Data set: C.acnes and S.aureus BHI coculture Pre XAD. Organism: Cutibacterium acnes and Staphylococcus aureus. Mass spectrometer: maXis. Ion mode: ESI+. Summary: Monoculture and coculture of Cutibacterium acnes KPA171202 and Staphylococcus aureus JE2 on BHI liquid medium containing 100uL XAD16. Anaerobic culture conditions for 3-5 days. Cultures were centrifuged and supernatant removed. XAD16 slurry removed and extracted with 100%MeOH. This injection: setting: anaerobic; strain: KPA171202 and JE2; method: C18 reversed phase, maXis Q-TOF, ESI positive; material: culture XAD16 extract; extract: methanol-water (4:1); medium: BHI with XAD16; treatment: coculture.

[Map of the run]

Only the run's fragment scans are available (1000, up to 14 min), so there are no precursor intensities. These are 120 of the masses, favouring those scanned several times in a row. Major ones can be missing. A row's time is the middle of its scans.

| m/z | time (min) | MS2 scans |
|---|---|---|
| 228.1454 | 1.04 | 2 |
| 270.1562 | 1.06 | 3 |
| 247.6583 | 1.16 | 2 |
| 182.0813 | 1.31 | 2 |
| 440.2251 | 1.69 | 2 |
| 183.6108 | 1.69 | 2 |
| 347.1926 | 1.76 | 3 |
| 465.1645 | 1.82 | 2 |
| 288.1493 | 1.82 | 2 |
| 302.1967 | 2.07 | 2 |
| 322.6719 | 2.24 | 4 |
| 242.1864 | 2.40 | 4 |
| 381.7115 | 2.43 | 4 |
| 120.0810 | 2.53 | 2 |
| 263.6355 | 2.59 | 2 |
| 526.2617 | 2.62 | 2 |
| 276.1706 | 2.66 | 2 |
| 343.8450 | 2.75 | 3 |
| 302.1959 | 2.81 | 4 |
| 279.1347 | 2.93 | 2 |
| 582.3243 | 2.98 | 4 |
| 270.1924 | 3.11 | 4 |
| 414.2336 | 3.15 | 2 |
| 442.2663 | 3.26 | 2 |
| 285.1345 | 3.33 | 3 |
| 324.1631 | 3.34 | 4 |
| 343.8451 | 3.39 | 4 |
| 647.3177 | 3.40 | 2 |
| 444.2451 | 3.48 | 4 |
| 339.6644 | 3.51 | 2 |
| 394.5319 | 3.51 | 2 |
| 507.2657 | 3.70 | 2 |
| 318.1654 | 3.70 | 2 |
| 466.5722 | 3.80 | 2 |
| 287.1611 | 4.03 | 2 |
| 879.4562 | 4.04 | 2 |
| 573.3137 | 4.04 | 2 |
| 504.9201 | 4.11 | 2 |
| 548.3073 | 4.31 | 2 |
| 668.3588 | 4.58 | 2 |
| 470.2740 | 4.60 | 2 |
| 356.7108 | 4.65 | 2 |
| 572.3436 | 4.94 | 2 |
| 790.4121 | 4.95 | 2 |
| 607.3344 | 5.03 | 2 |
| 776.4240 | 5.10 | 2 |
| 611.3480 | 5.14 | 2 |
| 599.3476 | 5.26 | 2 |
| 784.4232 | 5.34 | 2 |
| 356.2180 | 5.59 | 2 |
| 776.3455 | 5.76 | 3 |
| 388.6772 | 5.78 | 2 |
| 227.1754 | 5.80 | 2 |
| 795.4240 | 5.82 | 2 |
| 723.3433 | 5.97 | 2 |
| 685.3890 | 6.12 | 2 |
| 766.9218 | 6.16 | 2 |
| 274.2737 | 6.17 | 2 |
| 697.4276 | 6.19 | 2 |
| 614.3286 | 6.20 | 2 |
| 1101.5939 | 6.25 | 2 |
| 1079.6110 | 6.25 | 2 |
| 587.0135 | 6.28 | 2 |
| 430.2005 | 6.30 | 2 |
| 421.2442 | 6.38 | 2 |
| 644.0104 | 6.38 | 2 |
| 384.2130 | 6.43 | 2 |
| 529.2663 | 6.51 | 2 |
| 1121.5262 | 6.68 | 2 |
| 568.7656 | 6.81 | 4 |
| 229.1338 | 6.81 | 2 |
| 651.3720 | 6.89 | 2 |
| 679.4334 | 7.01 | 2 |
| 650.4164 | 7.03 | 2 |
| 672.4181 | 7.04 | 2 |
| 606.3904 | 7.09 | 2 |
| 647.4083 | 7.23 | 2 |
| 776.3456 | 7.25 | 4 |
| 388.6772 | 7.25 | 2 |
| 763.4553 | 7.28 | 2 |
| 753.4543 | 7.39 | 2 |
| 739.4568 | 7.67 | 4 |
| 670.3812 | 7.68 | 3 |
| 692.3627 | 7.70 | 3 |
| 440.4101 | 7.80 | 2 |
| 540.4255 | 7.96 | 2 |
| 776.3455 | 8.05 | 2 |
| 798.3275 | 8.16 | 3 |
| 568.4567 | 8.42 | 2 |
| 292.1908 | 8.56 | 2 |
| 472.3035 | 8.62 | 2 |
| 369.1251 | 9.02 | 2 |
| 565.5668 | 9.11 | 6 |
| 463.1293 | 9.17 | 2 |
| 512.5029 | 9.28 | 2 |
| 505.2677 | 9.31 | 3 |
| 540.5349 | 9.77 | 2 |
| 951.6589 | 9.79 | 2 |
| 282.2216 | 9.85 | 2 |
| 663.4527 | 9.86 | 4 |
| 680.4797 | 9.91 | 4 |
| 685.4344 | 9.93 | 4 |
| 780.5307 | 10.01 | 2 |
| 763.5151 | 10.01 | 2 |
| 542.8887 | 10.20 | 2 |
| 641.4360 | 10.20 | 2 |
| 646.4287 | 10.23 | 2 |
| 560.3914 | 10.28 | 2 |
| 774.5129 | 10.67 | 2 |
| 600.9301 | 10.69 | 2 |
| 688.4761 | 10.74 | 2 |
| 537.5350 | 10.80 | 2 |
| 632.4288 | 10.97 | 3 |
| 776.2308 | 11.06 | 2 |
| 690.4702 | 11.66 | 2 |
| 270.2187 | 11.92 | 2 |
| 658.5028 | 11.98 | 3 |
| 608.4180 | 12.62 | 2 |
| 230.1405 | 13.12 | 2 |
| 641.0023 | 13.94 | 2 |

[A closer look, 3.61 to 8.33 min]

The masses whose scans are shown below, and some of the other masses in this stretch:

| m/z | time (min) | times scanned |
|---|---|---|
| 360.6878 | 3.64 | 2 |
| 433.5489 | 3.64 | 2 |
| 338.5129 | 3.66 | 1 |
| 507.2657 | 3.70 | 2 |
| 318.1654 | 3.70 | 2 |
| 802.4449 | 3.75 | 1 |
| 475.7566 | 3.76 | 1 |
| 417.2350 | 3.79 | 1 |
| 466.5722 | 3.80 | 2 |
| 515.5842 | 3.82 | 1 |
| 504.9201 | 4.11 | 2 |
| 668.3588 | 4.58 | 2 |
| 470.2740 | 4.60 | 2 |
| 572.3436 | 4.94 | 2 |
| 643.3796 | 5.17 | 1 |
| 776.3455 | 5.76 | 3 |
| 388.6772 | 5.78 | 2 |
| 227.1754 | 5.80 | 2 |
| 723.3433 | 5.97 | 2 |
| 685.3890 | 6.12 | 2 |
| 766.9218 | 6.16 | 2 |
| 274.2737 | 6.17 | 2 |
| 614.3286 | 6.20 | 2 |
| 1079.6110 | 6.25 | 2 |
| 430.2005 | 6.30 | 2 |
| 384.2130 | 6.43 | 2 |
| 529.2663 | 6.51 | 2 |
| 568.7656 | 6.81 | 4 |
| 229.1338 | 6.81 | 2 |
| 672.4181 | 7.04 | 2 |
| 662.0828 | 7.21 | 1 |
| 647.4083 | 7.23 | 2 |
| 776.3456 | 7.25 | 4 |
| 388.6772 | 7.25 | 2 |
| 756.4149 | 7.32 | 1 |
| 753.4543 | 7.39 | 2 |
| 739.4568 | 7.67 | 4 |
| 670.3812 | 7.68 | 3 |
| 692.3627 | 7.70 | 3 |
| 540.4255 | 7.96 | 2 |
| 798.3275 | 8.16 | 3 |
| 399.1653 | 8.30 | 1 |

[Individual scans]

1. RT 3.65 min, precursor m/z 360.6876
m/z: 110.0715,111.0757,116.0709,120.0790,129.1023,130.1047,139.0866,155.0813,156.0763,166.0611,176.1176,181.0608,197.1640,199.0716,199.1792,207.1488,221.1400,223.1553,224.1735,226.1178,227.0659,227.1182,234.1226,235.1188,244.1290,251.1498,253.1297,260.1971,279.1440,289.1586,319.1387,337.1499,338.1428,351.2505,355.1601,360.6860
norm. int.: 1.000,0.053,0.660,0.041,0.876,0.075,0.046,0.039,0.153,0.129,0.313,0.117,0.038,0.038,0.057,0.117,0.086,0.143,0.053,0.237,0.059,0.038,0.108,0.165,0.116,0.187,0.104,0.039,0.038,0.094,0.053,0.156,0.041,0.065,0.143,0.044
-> Low-mass fragments fit 156.0763 C6H10N3O2+, 129.1023 C6H13N2O+, 116.0709 C5H10NO2+. No formula scored well. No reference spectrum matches.

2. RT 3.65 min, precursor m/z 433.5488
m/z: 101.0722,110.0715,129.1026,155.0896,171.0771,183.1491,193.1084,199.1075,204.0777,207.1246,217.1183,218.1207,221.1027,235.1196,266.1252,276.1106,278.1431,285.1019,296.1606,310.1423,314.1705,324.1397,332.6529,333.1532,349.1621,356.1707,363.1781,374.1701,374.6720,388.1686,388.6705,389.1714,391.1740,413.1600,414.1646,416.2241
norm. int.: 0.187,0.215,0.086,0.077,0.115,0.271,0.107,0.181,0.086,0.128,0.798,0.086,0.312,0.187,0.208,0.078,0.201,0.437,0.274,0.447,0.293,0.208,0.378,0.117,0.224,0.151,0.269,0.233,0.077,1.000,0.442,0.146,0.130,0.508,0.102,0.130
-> Low-mass fragments fit 129.1026 C6H13N2O+. No formula scored well. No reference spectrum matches.

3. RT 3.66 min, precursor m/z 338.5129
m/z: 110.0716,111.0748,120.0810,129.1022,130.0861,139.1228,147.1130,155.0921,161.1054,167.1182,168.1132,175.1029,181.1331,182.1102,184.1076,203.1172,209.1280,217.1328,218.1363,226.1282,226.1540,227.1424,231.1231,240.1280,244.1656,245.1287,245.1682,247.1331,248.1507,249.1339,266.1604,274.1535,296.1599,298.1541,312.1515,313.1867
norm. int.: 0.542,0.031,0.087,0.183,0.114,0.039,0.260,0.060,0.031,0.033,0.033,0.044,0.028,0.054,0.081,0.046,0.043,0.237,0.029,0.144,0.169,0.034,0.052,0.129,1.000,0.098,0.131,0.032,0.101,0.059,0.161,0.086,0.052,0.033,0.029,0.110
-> Low-mass fragments fit 129.1022 C6H13N2O+, 120.0810 C8H10N+. No formula scored well. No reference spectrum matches.

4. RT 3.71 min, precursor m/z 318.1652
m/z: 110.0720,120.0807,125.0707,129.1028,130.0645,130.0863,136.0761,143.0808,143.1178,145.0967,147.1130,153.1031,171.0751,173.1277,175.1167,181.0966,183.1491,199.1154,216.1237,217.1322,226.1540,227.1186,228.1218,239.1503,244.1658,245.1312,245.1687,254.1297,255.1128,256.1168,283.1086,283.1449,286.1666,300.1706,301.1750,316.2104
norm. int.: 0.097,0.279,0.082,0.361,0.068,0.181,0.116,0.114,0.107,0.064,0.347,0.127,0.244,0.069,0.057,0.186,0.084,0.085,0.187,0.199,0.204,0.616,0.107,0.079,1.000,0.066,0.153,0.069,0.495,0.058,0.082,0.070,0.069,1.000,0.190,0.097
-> Precursor loses C2H2O3 to 244.1658. Low-mass fragments fit 147.1130 C6H15N2O2+, 145.0967 C6H13N2O2+, 143.1178 C7H15N2O+, 143.0808 C6H11N2O2+, 136.0761 C8H10NO+, 130.0863 C6H12NO2+, 129.1028 C6H13N2O+, 120.0807 C8H10N+. No formula scored well. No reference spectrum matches.

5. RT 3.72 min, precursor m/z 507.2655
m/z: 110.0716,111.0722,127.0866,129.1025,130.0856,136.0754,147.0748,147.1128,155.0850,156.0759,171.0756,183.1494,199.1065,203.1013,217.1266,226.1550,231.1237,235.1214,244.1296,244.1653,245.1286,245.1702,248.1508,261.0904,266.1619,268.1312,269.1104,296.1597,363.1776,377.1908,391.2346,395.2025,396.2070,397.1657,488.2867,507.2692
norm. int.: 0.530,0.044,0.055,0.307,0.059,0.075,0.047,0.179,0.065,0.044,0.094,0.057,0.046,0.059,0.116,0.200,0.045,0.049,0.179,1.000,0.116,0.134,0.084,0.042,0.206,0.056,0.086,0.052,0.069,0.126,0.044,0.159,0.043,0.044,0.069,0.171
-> Low-mass fragments fit 171.0756 C7H11N2O3+, 155.0850 C12H11+, 147.1128 C6H15N2O2+, 129.1025 C6H13N2O+, 127.0866 C6H11N2O+. Ranked ion formulas (unconfirmed): C21H39N4O10+ 0.10. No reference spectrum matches.

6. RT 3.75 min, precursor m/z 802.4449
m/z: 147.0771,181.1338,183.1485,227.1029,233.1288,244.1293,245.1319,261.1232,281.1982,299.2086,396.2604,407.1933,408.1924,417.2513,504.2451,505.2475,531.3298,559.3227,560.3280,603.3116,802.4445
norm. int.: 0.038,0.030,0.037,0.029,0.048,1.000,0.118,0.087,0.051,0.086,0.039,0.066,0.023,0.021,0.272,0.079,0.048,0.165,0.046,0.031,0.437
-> [M+H]+ of C38H59N9O10; a weak lead is CC(NC(=O)C(N)CCCCN)C(=O)NC(C(=O)N1CCCC1C(=O)NC(Cc1ccc(O)cc1)C(=O)N1CCCC1C(=O)NC(CCC(N)=O)C(=O)O)C(C)C or something close to it.
Assigned peaks: 233.1288: C13H17N2O2+ | 261.1232: C14H17N2O3+ | 299.2086: C14H27N4O3+ | 504.2451: C24H34N5O7+ | 802.4445: precursor

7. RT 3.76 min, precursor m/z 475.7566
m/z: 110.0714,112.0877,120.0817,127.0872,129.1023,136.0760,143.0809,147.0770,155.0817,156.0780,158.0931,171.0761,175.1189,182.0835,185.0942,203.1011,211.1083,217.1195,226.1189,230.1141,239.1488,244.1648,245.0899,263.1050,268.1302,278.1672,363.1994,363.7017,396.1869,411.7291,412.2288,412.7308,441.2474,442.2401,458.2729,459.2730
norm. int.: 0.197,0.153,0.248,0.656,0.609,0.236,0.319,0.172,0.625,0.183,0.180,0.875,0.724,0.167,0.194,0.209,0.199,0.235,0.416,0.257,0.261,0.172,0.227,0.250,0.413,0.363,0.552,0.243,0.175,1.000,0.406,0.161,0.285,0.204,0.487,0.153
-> Low-mass fragments fit 171.0761 C7H11N2O3+, 155.0817 C7H11N2O2+, 143.0809 C6H11N2O2+, 136.0760 C8H10NO+, 129.1023 C6H13N2O+, 127.0872 C6H11N2O+. No formula scored well. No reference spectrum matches.

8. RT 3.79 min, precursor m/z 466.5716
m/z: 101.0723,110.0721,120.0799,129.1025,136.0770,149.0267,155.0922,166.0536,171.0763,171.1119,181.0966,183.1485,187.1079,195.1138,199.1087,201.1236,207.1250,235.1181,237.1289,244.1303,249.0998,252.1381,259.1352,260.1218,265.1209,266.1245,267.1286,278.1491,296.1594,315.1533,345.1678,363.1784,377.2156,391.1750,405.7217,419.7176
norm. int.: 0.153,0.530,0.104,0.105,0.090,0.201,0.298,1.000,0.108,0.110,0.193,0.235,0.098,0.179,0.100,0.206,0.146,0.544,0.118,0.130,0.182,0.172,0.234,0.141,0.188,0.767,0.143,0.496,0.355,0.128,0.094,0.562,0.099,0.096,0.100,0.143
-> Low-mass fragments fit 171.0763 C7H11N2O3+, 155.0922 C6H11N4O+, 129.1025 C6H13N2O+. No formula scored well. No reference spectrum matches.

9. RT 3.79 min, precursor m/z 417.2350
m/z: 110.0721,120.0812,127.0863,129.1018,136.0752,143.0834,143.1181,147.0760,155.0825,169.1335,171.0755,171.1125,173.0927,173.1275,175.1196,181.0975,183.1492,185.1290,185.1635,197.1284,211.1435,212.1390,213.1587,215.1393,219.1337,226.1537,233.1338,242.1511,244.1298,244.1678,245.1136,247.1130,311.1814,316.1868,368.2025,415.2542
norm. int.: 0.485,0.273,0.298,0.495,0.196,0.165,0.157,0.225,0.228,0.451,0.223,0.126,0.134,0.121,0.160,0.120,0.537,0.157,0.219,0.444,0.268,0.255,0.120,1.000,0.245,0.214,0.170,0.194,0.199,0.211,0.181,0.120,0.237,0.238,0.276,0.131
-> Low-mass fragments fit 171.0755 C7H11N2O3+, 169.1335 C9H17N2O+, 147.0760 C5H11N2O3+, 143.1181 C7H15N2O+, 120.0812 C8H10N+. No formula scored well. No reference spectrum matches.

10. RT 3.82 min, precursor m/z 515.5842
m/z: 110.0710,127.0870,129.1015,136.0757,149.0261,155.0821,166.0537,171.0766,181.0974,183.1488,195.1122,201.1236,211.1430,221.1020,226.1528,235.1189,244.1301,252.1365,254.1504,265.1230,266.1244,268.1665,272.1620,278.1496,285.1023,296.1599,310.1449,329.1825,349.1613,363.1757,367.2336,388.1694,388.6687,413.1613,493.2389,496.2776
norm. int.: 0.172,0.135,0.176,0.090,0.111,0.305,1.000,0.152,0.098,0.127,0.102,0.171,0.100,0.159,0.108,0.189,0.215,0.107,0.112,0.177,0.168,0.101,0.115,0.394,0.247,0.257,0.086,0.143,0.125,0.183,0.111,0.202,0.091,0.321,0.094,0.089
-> Low-mass fragments fit 136.0757 C8H10NO+, 127.0870 C6H11N2O+, 110.0710 C5H8N3+. No formula scored well. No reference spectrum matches.

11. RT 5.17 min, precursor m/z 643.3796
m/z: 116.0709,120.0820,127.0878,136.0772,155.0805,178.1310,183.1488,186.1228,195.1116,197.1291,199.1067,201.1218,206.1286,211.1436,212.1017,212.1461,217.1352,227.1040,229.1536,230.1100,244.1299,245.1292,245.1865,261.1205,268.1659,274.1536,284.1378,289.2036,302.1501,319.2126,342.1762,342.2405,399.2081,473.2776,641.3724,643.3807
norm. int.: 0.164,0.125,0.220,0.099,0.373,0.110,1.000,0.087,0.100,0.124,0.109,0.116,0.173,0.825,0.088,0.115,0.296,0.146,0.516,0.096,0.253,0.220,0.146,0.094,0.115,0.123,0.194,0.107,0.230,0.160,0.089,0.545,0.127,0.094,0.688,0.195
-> Likely formula C33H50N6O7 ([M+H]+, ion C33H51N6O7+).
Assigned peaks: 116.0709: C5H10NO2+ | 183.1488: C10H19N2O+ | 186.1228: C8H16N3O2+ | 197.1291: C10H17N2O2+ | 206.1286: C11H16N3O+ | 211.1436: C11H19N2O2+ | 227.1040: C11H11N6+ | 229.1536: C11H21N2O3+ | 244.1299: C10H18N3O4+ | 245.1292: C14H17N2O2+ | 245.1865: C12H25N2O3+ | 268.1659: C13H22N3O3+ | 302.1501: C16H20N3O3+ | 342.1762: C14H24N5O5+ | 643.3807: precursor
Chance of each structure for C33H50N6O7 [M+H]+: CCC(C)C(NC(=O)C(NC(=O)C1CCCN1C(=O)C(Cc1ccccc1)NC(=O)C1CCCN1C(=O)CN)C(C)CC)C(=O)O, p=9% | CCC(C)C(NC(=O)C1CCCN1C(=O)C(Cc1ccccc1)NC(=O)C1CCCN1C(=O)CN)C(=O)NC(CC(C)C)C(=O)O, p=3% | other, p=88%

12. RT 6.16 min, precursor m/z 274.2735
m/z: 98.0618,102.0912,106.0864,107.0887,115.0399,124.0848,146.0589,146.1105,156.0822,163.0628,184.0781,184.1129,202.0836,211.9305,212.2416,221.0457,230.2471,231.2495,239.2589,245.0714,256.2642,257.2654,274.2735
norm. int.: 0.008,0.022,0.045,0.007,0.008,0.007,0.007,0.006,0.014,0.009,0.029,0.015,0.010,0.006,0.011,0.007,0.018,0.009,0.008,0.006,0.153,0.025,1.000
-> The ion is C16H36NO2+. Likely class: Fatty Acyls.
Assigned peaks: 230.2471: C14H32NO+ (loss of C2H4O) | 256.2642: C16H34NO+ (loss of H2O) | 274.2735: precursor

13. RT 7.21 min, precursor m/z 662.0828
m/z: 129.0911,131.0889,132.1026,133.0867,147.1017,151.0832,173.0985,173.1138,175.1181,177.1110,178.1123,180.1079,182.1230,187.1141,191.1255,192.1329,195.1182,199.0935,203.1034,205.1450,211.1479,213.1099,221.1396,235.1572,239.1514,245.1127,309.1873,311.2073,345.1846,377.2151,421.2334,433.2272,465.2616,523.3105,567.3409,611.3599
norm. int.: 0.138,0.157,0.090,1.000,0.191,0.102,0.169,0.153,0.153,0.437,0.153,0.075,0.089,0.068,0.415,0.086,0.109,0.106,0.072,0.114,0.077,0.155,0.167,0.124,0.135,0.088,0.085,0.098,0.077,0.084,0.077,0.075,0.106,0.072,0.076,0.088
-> Low-mass fragments fit 147.1017 C7H15O3+, 133.0867 C6H13O3+, 132.1026 C6H14NO2+, 129.0911 C7H13O2+. No formula scored well. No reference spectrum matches.

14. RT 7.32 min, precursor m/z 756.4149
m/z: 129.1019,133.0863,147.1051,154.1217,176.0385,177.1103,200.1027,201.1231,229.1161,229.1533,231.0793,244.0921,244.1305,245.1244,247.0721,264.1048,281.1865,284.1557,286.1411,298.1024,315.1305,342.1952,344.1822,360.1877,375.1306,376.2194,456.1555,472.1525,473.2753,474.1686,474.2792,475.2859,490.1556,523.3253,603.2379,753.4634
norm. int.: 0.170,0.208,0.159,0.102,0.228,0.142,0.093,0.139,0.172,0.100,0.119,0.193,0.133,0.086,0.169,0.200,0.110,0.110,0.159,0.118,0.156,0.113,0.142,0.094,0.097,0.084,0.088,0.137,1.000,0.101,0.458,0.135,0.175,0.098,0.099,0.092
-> Formula only (level 4): C41H51F2N9O3, [M+H]+.
Assigned peaks: 129.1019: C6H13N2O+ | 200.1027: C8H14N3O3+ | 201.1231: C9H17N2O3+ | 244.0921: C15H12F2N+ | 245.1244: C10H13N8+ | 247.0721: C13H7N6+ | 264.1048: C12H12F2N5+ | 281.1865: C15H25N2O3+ | 456.1555: C24H19FN7O2+ | 472.1525: C24H19FN7O3+ | 474.1686: C24H21FN7O3+ | 490.1556: C23H18F2N9O2+

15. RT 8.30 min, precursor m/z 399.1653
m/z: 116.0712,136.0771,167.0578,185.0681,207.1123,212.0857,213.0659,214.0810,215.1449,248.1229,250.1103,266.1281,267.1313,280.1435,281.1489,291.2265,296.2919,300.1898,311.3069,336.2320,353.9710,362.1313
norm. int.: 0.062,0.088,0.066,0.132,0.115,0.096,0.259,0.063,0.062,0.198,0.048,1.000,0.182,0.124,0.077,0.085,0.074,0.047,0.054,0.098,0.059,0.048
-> Likely formula C20H22N4O5 ([M+H]+, ion C20H23N4O5+).
Assigned peaks: 116.0712: C5H10NO2+ | 185.0681: C8H11NO4+• | 207.1123: C11H15N2O2+ | 213.0659: C12H9N2O2+ | 214.0810: C8H12N3O4+ | 266.1281: C16H16N3O+ | 280.1435: C17H18N3O+
Chance of each structure for C20H22N4O5 [M+H]+: CC(C)C(NC(=O)c1cc2c(cn1)[nH]c1ccccc12)C(=O)NC(CO)C(=O)O (in silico), p=22% | other, p=78%

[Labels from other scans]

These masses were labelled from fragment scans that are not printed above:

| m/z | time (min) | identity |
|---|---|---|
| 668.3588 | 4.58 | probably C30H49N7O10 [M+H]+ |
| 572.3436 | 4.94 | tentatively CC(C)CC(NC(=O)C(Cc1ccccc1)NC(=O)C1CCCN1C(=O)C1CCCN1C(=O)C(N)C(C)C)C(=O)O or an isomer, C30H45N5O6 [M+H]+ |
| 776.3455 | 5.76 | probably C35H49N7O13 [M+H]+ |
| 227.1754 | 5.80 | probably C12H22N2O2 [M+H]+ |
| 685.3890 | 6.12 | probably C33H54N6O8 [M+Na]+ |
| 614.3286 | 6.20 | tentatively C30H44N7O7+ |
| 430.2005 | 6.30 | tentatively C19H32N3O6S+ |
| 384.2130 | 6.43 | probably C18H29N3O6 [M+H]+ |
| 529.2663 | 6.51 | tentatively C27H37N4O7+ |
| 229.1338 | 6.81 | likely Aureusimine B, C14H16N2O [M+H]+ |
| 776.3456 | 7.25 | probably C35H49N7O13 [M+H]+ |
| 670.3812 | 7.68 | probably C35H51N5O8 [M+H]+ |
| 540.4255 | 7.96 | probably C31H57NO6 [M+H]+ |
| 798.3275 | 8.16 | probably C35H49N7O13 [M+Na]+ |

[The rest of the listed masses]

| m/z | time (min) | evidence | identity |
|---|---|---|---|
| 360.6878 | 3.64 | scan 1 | unknown |
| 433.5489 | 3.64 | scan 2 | unknown |
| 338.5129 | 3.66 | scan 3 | unknown |
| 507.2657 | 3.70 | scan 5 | unknown |
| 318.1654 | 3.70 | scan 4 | unknown |
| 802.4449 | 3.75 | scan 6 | tentatively CC(NC(=O)C(N)CCCCN)C(=O)NC(C(=O)N1CCCC1C(=O)NC(Cc1ccc(O)cc1)C(=O)N1CCCC1C(=O)NC(CCC(N)=O)C(=O)O)C(C)C or an isomer, C38H59N9O10 [M+H]+ |
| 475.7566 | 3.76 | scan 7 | unknown |
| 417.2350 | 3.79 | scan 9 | unknown |
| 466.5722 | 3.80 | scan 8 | unknown |
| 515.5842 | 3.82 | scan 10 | unknown |
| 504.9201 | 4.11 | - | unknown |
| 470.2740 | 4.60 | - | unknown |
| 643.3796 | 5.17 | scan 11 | probably C33H50N6O7 [M+H]+ |
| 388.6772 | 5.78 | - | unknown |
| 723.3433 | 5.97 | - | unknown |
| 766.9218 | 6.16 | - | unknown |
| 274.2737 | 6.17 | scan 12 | C16H36NO2+ |
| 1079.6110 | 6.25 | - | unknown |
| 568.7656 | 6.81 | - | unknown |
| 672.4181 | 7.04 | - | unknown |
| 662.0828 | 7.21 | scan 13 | unknown |
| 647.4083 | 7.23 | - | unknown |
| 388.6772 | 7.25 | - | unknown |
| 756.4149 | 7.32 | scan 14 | probably C41H51F2N9O3 [M+H]+ |
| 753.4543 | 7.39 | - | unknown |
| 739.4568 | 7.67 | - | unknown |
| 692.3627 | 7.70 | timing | probably [M+Na]+ of the molecule that gives 670.3812 (C35H51N5O8) |
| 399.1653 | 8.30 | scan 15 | probably C20H22N4O5 [M+H]+ |

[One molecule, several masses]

- At 7.68 min, 2 masses probably come from one molecule, C35H51N5O8: 670.3812 [M+H]+ and 692.3627 [M+Na]+.